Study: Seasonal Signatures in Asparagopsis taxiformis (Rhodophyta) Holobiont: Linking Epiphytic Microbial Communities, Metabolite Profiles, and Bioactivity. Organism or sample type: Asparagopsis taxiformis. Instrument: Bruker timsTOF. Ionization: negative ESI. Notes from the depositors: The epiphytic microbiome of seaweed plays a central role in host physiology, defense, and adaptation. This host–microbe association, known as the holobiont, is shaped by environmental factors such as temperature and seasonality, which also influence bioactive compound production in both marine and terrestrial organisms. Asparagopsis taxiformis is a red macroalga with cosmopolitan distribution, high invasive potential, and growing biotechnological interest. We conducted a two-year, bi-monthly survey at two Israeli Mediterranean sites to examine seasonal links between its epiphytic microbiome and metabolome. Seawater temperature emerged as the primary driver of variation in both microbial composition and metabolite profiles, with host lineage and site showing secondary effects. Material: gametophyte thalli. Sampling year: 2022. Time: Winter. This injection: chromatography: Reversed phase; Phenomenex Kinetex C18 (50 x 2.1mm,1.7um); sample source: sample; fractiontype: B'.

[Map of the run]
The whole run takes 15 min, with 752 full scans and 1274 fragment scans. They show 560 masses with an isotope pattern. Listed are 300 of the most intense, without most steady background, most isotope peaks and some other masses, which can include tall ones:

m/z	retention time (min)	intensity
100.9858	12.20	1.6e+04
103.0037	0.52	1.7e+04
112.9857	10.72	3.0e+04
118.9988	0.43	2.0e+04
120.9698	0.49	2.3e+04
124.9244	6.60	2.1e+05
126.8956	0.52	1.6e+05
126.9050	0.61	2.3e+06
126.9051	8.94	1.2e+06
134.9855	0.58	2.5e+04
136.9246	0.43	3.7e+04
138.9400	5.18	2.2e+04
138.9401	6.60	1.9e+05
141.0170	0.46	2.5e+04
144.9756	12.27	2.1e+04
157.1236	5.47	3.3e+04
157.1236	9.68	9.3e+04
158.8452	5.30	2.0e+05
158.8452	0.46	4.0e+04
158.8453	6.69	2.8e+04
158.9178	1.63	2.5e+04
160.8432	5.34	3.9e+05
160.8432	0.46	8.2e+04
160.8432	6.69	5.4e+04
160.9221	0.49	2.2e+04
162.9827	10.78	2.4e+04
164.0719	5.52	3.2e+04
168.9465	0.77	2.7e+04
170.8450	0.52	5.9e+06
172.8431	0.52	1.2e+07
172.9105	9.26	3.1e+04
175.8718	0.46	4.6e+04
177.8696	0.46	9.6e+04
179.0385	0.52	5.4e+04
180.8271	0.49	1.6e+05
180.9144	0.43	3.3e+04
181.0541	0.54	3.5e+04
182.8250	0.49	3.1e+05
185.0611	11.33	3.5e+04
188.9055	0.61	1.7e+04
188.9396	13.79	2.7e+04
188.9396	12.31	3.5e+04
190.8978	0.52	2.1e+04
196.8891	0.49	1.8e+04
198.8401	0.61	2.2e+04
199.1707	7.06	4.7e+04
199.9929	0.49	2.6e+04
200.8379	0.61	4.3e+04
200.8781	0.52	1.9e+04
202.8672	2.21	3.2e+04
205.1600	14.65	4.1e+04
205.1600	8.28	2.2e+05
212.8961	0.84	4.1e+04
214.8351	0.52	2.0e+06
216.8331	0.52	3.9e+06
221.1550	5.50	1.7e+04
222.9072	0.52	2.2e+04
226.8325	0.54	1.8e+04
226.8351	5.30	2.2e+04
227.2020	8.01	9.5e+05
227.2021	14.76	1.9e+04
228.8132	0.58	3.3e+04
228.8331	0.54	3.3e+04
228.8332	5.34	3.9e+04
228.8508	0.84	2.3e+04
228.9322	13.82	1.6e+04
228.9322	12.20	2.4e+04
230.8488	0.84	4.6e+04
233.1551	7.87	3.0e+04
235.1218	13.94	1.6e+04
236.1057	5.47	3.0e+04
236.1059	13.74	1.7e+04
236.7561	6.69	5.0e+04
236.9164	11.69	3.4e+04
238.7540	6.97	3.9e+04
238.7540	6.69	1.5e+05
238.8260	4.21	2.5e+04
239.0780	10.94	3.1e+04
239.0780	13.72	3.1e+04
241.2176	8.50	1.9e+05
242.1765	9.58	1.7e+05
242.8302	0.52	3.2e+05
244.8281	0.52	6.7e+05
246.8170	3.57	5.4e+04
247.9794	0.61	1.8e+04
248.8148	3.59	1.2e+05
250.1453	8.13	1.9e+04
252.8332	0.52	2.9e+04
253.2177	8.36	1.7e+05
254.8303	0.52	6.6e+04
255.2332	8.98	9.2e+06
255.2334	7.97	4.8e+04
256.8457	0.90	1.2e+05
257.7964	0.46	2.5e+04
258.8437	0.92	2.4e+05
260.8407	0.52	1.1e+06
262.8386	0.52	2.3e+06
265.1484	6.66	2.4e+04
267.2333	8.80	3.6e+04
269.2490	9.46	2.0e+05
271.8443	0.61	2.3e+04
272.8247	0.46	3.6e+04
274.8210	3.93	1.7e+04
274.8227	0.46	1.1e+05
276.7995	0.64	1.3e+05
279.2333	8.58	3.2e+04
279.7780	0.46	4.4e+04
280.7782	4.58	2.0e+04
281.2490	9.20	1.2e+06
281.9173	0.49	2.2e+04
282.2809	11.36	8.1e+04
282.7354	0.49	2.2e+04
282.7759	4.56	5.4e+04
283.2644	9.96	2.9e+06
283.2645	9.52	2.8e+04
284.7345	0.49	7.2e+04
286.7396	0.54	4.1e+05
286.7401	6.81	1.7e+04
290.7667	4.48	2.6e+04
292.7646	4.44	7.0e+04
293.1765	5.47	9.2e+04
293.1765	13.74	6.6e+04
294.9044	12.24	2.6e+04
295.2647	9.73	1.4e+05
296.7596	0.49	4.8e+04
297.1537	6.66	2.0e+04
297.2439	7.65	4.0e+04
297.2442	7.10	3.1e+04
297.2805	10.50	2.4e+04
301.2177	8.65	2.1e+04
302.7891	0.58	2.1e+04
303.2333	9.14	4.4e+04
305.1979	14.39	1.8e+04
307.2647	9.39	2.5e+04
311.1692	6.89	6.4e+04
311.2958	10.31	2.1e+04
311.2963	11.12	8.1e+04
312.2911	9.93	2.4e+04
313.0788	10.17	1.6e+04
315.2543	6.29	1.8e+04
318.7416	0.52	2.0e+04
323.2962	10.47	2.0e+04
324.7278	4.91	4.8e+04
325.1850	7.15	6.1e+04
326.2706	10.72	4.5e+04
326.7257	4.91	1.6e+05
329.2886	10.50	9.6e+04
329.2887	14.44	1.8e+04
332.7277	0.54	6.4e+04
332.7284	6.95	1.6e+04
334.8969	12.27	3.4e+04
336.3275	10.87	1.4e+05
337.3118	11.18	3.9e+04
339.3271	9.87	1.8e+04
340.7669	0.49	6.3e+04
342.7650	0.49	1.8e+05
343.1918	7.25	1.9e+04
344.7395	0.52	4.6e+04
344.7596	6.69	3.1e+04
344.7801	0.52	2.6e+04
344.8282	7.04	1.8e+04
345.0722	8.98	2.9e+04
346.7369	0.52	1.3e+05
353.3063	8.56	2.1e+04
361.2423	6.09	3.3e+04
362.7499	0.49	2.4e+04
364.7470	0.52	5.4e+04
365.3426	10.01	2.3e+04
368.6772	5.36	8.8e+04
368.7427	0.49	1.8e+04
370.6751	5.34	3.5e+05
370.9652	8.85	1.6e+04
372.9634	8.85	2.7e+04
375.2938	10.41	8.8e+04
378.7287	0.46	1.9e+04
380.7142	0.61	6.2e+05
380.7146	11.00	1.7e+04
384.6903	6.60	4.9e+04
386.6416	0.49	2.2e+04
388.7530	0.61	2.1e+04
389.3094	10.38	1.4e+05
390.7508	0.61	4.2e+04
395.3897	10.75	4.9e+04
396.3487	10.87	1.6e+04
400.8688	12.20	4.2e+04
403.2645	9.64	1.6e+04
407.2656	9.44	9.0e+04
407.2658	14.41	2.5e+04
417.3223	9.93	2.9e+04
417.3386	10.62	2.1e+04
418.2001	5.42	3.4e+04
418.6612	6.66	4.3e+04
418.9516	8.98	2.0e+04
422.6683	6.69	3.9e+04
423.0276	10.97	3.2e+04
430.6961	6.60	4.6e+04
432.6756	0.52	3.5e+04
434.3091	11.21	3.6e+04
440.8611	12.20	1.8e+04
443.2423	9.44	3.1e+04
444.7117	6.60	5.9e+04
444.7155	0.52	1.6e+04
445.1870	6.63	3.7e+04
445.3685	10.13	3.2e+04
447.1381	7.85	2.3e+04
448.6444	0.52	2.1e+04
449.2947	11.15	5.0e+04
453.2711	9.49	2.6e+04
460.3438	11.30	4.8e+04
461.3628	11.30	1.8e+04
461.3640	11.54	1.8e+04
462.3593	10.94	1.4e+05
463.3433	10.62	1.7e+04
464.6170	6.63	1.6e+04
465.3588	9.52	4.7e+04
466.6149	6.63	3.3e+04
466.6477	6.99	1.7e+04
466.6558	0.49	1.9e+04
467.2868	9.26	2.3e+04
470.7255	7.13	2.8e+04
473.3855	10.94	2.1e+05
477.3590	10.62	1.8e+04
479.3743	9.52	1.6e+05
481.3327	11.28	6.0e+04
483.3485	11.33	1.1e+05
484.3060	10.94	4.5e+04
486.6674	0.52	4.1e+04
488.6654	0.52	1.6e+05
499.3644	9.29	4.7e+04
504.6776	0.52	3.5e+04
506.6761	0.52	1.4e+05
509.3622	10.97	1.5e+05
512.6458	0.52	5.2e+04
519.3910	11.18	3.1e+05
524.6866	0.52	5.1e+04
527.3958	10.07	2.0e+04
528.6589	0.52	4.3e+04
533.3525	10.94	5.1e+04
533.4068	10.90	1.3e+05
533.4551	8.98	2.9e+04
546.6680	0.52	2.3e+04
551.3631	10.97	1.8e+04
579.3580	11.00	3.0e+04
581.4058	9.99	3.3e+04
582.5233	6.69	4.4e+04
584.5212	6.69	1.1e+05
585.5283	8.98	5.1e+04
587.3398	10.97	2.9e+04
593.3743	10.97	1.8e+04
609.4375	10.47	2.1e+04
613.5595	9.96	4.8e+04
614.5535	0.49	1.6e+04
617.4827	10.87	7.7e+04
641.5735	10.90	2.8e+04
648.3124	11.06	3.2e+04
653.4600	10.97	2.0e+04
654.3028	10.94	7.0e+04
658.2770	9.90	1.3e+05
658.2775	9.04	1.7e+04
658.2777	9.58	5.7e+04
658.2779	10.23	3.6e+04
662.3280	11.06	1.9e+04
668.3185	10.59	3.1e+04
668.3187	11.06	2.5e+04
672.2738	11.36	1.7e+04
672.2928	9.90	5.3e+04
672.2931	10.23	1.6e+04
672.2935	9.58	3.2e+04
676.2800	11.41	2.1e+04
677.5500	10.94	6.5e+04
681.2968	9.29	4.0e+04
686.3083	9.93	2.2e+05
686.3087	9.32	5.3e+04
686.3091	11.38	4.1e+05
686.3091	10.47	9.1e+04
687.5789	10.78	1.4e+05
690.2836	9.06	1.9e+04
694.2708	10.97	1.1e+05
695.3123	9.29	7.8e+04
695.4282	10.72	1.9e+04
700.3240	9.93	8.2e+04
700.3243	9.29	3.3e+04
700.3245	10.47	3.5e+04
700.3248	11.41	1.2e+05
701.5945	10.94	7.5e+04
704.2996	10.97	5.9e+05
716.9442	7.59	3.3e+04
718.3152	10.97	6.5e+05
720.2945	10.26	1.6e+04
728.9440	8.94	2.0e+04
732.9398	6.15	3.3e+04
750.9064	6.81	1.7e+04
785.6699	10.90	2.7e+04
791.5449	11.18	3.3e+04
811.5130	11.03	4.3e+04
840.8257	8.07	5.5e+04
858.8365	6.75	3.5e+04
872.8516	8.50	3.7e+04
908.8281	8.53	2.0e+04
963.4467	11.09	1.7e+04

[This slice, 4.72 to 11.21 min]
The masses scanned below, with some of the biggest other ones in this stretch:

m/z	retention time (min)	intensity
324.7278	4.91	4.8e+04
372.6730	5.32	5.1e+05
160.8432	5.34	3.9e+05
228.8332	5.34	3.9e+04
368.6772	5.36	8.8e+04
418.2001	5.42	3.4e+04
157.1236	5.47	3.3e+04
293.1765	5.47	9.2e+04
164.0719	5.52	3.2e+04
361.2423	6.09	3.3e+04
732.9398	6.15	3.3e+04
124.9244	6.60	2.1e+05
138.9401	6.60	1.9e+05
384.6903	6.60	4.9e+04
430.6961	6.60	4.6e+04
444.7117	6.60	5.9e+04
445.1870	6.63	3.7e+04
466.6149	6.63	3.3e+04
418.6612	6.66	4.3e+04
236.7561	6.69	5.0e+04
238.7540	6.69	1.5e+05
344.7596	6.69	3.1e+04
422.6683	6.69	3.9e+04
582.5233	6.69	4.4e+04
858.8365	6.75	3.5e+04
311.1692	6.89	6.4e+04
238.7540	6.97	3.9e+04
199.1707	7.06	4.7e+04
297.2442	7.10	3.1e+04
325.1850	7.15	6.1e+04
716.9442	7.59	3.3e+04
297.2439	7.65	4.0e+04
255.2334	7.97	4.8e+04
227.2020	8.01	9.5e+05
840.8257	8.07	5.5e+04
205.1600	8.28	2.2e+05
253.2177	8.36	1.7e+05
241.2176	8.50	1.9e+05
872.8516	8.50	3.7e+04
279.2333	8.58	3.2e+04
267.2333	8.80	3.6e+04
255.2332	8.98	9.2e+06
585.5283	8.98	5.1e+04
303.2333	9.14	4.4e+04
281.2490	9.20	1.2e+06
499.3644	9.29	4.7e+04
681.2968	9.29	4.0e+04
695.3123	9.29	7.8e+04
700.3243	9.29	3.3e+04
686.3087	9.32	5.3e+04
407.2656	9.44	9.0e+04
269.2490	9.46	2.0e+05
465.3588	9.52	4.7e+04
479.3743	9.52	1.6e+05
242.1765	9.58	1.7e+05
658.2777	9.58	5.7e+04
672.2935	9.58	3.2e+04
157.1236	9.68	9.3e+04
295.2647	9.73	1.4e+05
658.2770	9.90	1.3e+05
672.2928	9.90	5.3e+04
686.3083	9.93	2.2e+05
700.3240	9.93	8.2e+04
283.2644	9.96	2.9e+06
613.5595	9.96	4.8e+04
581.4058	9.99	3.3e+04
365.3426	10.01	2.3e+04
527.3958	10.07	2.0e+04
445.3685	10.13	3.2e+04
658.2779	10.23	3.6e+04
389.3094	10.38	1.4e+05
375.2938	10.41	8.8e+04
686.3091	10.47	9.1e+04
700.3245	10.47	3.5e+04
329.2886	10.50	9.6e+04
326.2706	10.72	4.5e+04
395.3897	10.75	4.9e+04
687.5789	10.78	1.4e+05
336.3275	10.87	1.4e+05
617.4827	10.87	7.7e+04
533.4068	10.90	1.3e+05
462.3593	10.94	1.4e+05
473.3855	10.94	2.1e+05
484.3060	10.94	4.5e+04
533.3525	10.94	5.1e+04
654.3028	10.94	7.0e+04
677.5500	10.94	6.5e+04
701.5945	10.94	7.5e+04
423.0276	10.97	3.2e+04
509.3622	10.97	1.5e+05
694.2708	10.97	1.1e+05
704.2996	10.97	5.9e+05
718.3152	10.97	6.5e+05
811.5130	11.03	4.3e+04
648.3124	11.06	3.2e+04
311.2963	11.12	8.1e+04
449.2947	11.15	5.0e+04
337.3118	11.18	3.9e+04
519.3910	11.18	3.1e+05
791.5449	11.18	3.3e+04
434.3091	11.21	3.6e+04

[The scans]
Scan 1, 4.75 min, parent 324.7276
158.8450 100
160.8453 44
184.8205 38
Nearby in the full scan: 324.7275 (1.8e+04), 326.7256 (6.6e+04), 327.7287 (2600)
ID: Likely inorganic or metal-containing ion. This scan alone may not settle the call.

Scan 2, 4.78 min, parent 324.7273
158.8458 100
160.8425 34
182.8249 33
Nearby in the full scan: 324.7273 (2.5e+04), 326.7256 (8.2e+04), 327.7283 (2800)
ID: Likely inorganic or metal-containing ion. This scan alone may not settle the call.

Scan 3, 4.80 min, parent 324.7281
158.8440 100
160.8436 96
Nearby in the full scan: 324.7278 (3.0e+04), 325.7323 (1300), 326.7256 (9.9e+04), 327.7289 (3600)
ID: Likely inorganic or metal-containing ion. This scan alone may not settle the call.

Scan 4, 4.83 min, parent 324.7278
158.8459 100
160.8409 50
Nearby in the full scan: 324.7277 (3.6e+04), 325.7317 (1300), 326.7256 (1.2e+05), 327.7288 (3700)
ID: Likely inorganic or metal-containing ion. This scan alone may not settle the call.

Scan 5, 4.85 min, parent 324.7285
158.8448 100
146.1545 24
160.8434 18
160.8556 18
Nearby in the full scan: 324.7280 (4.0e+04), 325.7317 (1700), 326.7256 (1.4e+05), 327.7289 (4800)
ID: Likely inorganic or metal-containing ion. This scan alone may not settle the call.

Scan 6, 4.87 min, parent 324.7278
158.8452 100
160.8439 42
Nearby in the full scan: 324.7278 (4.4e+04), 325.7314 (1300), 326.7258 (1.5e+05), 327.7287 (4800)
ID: Likely inorganic or metal-containing ion. This scan alone may not settle the call.

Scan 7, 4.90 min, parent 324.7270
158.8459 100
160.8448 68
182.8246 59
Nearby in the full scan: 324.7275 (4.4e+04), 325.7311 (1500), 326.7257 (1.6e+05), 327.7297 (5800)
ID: Likely inorganic or metal-containing ion. This scan alone may not settle the call.

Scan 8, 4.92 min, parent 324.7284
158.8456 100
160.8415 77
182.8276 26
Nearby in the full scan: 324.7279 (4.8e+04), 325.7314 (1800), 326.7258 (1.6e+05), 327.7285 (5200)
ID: Likely inorganic or metal-containing ion. This scan alone may not settle the call.

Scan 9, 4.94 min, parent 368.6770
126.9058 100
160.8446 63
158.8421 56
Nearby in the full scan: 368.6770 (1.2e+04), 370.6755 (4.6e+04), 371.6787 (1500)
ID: Likely inorganic or metal-containing ion. This scan alone may not settle the call.

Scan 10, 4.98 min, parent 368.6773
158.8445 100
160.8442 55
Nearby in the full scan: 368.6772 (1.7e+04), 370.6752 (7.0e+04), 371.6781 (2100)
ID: Likely inorganic or metal-containing ion. This scan alone may not settle the call.

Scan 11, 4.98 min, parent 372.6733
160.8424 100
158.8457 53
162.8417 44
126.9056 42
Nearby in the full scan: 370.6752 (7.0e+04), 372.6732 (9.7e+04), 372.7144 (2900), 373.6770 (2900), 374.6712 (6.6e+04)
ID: Likely inorganic or metal-containing ion. This scan alone may not settle the call.

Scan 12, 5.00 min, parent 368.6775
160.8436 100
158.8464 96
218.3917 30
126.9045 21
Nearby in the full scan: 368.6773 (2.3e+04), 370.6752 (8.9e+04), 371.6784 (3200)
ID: Likely inorganic or metal-containing ion. This scan alone may not settle the call.

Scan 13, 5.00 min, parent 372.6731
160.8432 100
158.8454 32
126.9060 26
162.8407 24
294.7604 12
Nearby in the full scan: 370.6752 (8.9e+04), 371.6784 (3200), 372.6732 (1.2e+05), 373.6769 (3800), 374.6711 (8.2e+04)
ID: Likely inorganic or metal-containing ion. This scan alone may not settle the call.

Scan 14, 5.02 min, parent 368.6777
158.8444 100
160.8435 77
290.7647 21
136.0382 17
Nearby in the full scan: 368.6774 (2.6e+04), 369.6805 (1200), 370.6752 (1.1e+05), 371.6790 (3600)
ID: Likely inorganic or metal-containing ion.

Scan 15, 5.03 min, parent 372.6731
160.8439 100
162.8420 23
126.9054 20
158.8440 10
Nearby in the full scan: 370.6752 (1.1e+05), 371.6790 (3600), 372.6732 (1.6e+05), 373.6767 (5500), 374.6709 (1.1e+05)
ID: Likely inorganic or metal-containing ion. This scan alone may not settle the call.

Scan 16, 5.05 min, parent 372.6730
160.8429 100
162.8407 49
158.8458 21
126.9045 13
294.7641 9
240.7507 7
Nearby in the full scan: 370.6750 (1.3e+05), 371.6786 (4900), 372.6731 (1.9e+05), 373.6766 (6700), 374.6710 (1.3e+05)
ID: Likely inorganic or metal-containing ion. This scan alone may not settle the call.

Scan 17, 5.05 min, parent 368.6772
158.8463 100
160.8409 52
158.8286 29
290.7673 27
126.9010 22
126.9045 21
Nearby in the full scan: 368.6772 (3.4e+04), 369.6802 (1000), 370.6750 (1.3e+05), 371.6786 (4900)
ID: Likely inorganic or metal-containing ion. This scan alone may not settle the call.

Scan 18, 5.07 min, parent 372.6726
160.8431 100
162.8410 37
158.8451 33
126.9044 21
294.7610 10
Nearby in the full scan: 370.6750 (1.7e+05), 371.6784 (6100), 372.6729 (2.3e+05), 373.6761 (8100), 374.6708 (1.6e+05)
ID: Likely inorganic or metal-containing ion. This scan alone may not settle the call.

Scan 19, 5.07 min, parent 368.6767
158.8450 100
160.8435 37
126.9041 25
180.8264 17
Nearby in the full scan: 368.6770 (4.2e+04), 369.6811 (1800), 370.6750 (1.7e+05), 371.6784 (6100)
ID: Likely inorganic or metal-containing ion. This scan alone may not settle the call.

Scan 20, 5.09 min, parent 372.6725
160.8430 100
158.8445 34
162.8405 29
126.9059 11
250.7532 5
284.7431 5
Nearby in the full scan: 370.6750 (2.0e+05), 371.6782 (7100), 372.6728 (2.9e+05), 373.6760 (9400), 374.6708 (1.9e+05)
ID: Likely inorganic or metal-containing ion. This scan alone may not settle the call.

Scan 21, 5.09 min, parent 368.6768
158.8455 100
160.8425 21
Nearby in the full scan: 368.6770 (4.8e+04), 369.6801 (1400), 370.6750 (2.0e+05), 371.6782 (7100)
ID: Likely inorganic or metal-containing ion. This scan alone may not settle the call.

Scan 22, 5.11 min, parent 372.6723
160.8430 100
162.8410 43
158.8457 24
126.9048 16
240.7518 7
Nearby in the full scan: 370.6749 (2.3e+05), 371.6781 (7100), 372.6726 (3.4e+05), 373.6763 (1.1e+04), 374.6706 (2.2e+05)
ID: Likely inorganic or metal-containing ion. This scan alone may not settle the call.

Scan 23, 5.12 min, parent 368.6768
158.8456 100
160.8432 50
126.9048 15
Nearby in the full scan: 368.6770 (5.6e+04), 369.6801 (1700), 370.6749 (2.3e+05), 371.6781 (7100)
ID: Likely inorganic or metal-containing ion. This scan alone may not settle the call.

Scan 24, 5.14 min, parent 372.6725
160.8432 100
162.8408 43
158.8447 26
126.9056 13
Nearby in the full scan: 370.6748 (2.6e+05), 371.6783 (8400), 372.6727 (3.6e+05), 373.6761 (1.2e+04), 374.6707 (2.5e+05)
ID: Likely inorganic or metal-containing ion. This scan alone may not settle the call.

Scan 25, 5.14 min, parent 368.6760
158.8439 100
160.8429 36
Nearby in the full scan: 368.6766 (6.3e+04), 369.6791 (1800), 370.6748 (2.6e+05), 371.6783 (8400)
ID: Likely inorganic or metal-containing ion. This scan alone may not settle the call.

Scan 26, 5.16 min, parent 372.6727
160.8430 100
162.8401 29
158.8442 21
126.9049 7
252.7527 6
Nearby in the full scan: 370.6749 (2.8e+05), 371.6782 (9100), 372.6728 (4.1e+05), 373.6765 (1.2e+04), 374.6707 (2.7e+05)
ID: Likely inorganic or metal-containing ion. This scan alone may not settle the call.

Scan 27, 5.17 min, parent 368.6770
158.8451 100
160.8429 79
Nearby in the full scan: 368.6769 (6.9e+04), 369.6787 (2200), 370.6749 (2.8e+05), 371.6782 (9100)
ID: Likely inorganic or metal-containing ion. This scan alone may not settle the call.

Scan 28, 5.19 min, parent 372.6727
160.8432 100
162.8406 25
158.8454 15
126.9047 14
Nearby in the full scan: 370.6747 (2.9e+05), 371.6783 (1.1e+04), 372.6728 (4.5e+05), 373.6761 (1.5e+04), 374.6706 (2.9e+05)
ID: Likely inorganic or metal-containing ion. This scan alone may not settle the call.

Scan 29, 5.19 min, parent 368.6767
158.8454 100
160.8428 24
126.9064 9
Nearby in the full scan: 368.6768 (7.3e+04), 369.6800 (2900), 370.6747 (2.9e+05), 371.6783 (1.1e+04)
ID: Likely inorganic or metal-containing ion. This scan alone may not settle the call.

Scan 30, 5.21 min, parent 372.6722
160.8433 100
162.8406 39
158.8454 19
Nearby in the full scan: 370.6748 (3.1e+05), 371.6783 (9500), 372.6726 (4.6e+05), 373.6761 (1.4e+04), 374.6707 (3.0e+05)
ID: Likely inorganic or metal-containing ion. This scan alone may not settle the call.

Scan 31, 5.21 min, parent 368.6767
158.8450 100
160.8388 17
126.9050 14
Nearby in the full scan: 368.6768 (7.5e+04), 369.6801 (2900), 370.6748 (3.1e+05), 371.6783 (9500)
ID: Likely inorganic or metal-containing ion. This scan alone may not settle the call.

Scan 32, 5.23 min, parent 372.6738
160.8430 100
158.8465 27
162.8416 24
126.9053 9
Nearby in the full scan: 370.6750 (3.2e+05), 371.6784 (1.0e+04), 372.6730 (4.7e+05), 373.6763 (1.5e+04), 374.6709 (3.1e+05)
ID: Likely inorganic or metal-containing ion. This scan alone may not settle the call.

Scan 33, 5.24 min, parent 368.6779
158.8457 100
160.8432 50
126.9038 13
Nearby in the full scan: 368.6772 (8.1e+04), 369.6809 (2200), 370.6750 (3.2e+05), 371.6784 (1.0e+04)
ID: Likely inorganic or metal-containing ion. This scan alone may not settle the call.

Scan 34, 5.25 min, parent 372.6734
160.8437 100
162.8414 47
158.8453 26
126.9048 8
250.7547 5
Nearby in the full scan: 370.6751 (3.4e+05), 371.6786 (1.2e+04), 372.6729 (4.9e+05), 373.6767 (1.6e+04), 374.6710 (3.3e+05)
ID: Likely inorganic or metal-containing ion. This scan alone may not settle the call.

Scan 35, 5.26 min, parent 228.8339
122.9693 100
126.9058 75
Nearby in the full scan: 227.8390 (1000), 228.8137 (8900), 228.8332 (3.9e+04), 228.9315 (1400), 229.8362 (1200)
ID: Likely inorganic or metal-containing ion. This scan alone may not settle the call.

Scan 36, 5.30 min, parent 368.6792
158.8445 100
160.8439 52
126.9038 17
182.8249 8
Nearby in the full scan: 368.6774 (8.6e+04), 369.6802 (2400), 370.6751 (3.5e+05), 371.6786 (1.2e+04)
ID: Likely inorganic or metal-containing ion. This scan alone may not settle the call.

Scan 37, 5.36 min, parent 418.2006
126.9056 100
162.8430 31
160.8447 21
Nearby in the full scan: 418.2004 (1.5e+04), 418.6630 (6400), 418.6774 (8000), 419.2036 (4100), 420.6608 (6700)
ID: The ion is C22H24N7O2-. This scan alone may not settle the call. Some main peaks are unassigned, so the spectrum may be mixed.

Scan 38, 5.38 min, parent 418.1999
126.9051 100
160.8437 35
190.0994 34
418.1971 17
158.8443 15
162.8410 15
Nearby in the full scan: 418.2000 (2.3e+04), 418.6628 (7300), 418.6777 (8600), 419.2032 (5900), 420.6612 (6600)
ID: The ion is C22H24N7O2-. This scan alone may not settle the call. Some main peaks are unassigned, so the spectrum may be mixed.

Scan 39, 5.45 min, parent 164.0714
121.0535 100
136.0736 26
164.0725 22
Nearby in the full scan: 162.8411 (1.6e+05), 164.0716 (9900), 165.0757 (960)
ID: Likely formula C9H11NO2 ([M-H]-, ion C9H10NO2-).
Assigned peaks:
121.0535: C7H7NO-•
164.0725: precursor

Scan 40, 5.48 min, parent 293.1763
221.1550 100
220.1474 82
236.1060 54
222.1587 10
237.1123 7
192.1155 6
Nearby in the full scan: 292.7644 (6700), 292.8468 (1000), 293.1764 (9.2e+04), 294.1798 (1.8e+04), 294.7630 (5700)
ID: Tentatively CC(C)(C)C1=CC(O)(CCC(=O)O)C=C(C(C)(C)C)C1=O or a related isomer (C17H26O4, [M-H]-). Likely class: Prenol lipids.
Ranked candidates for C17H26O4 [M-H]-:
CC(C)(C)C1=CC(O)(CCC(=O)O)C=C(C(C)(C)C)C1=O: 0.44
2-(3,5-ditert-butyl-4-hydroxyphenoxy)propanoic acid, CC(Oc1cc(C(C)(C)C)c(O)c(C(C)(C)C)c1)C(=O)O: 0.10
something else: 0.46
Assigned peaks:
220.1474: C14H20O2-•
221.1550: C14H21O2- loss of C3H4O2
236.1060: C13H16O4-•

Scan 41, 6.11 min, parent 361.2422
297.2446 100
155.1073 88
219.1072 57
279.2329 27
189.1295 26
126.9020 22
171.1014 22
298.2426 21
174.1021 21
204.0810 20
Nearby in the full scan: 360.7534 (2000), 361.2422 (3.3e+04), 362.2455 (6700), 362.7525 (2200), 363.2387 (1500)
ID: Ion formula probably C19H37O4S-. This scan alone may not settle the call.
Assigned peaks:
155.1073: C9H15O2-
189.1295: C13H17O-
279.2329: C18H31O2-
297.2446: C18H33O3- loss of CH4OS

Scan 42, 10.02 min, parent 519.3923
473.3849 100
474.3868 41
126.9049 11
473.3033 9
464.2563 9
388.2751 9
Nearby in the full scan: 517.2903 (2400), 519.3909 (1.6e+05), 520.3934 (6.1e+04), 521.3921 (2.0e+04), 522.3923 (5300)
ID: The ion is C28H55O8-. This scan alone may not settle the call.
Assigned peaks:
473.3849: C27H53O6- loss of CH2O2

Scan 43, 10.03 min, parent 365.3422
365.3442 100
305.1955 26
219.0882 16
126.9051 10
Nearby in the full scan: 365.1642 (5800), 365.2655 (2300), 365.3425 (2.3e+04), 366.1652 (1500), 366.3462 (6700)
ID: Ion formula probably C24H45O2-.

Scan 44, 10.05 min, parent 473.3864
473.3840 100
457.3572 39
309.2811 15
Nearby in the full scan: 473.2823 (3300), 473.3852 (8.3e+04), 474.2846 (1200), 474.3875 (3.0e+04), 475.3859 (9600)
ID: Ion formula probably C27H53O6-. This ion alone may not settle the call.

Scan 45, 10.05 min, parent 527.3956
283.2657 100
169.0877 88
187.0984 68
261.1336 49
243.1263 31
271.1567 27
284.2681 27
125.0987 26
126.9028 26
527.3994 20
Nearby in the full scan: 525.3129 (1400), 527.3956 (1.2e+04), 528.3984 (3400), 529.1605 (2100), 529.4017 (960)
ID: The ion is C30H55O7-. This scan alone may not settle the call.

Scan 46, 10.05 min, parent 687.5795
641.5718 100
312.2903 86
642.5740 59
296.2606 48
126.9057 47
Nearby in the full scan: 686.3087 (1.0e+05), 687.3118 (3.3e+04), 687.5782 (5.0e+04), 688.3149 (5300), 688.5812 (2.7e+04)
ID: Ion formula probably C40H79O8-. This scan alone may not settle the call. Some main peaks are unassigned, so the spectrum may be mixed.

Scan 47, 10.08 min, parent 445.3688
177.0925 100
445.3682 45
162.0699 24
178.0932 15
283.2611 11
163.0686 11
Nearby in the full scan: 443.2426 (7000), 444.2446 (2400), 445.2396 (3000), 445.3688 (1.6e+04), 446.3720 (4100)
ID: Tentatively Tocopherylquinone, CC1=C(C)C(=O)C(CCC(C)(O)CCCC(C)CCCC(C)CCCC(C)C)=C(C)C1=O or a related isomer (C29H50O3, [M-H]-). Likely class: Prenol lipids. This scan alone may not settle the call.
Assigned peaks:
177.0925: C11H13O2-
445.3682: precursor

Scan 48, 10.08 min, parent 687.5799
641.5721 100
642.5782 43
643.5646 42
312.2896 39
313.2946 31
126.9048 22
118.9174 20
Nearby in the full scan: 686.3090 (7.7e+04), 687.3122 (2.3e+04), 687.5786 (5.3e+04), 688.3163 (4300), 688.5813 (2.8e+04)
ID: Ion formula probably C40H79O8-. This scan alone may not settle the call. Some main peaks are unassigned, so the spectrum may be mixed.

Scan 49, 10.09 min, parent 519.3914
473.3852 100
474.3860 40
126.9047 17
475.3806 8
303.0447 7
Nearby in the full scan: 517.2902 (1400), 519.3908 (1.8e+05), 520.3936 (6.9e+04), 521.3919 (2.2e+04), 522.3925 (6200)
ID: The ion is C28H55O8-. This scan alone may not settle the call.
Assigned peaks:
473.3852: C27H53O6- loss of CH2O2

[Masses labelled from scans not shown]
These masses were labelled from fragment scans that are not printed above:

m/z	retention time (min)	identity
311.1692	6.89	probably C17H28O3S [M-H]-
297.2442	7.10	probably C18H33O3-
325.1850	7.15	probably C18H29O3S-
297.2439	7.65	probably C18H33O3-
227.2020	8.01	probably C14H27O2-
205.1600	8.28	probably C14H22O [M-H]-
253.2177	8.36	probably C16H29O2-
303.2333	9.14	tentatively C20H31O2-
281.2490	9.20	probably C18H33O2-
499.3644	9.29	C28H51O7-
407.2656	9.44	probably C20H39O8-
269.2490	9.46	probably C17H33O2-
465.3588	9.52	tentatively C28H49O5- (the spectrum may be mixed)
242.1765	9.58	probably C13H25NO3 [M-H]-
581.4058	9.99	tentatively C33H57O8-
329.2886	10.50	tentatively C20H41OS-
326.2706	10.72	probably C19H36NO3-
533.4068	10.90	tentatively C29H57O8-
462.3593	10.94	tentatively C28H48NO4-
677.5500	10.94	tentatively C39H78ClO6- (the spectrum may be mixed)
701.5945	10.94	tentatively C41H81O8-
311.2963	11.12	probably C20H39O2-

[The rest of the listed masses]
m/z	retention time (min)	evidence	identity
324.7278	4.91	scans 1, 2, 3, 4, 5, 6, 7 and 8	probably an inorganic or metal-containing ion
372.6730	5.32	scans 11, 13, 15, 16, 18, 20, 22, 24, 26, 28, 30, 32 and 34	probably an inorganic or metal-containing ion
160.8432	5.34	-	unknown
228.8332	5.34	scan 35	probably an inorganic or metal-containing ion
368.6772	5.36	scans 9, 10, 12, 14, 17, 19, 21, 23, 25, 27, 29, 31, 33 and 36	probably an inorganic or metal-containing ion
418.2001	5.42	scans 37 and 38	probably C22H24N7O2- (the spectrum may be mixed)
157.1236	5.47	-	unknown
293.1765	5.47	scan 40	tentatively CC(C)(C)C1=CC(O)(CCC(=O)O)C=C(C(C)(C)C)C1=O or an isomer, C17H26O4 [M-H]-, usually a lab contaminant
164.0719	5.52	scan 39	probably C9H11NO2 [M-H]-
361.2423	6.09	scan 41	tentatively C19H37O4S-
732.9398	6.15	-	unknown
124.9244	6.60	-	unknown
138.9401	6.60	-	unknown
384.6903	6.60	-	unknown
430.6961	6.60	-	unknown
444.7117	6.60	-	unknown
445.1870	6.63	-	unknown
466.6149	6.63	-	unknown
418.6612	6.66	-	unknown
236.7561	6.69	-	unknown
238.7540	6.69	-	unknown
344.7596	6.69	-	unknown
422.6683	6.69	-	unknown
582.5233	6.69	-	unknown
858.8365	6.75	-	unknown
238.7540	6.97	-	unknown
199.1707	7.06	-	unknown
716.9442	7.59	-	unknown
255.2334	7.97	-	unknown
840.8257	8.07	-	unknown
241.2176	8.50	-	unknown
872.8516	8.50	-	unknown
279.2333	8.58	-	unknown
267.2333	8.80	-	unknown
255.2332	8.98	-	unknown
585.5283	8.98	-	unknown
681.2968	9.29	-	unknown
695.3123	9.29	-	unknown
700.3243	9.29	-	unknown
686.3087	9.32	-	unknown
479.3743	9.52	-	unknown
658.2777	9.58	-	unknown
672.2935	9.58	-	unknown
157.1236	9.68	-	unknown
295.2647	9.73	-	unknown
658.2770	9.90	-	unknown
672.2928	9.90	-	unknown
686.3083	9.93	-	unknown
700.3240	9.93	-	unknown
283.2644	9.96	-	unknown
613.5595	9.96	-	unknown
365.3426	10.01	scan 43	tentatively C24H45O2-
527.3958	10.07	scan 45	probably C30H55O7-
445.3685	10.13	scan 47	tentatively Tocopherylquinone or an isomer, C29H50O3 [M-H]-
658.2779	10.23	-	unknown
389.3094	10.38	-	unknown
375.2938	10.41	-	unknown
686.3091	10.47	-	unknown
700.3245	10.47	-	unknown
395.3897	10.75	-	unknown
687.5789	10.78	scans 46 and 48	tentatively C40H79O8- (the spectrum may be mixed)
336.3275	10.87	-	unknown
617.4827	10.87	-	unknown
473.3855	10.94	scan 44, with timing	probably [M-H]- of the molecule that gives 533.4068 (tentatively C27H54O6)
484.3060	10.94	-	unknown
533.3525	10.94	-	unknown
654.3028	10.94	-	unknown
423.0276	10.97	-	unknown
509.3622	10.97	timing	probably [M+Cl]- of the molecule that gives 533.4068 (tentatively C27H54O6)
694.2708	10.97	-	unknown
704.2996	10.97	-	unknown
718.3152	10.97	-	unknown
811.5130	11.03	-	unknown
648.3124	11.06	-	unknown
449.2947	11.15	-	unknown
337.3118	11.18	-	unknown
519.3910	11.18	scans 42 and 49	probably C28H55O8-
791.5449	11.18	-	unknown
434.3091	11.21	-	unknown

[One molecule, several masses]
- At 10.90 min, 3 masses probably come from one molecule, C27H54O6: 533.4068 [M+CH3COO]-, 473.3855 [M-H]- and 509.3622 [M+Cl]-.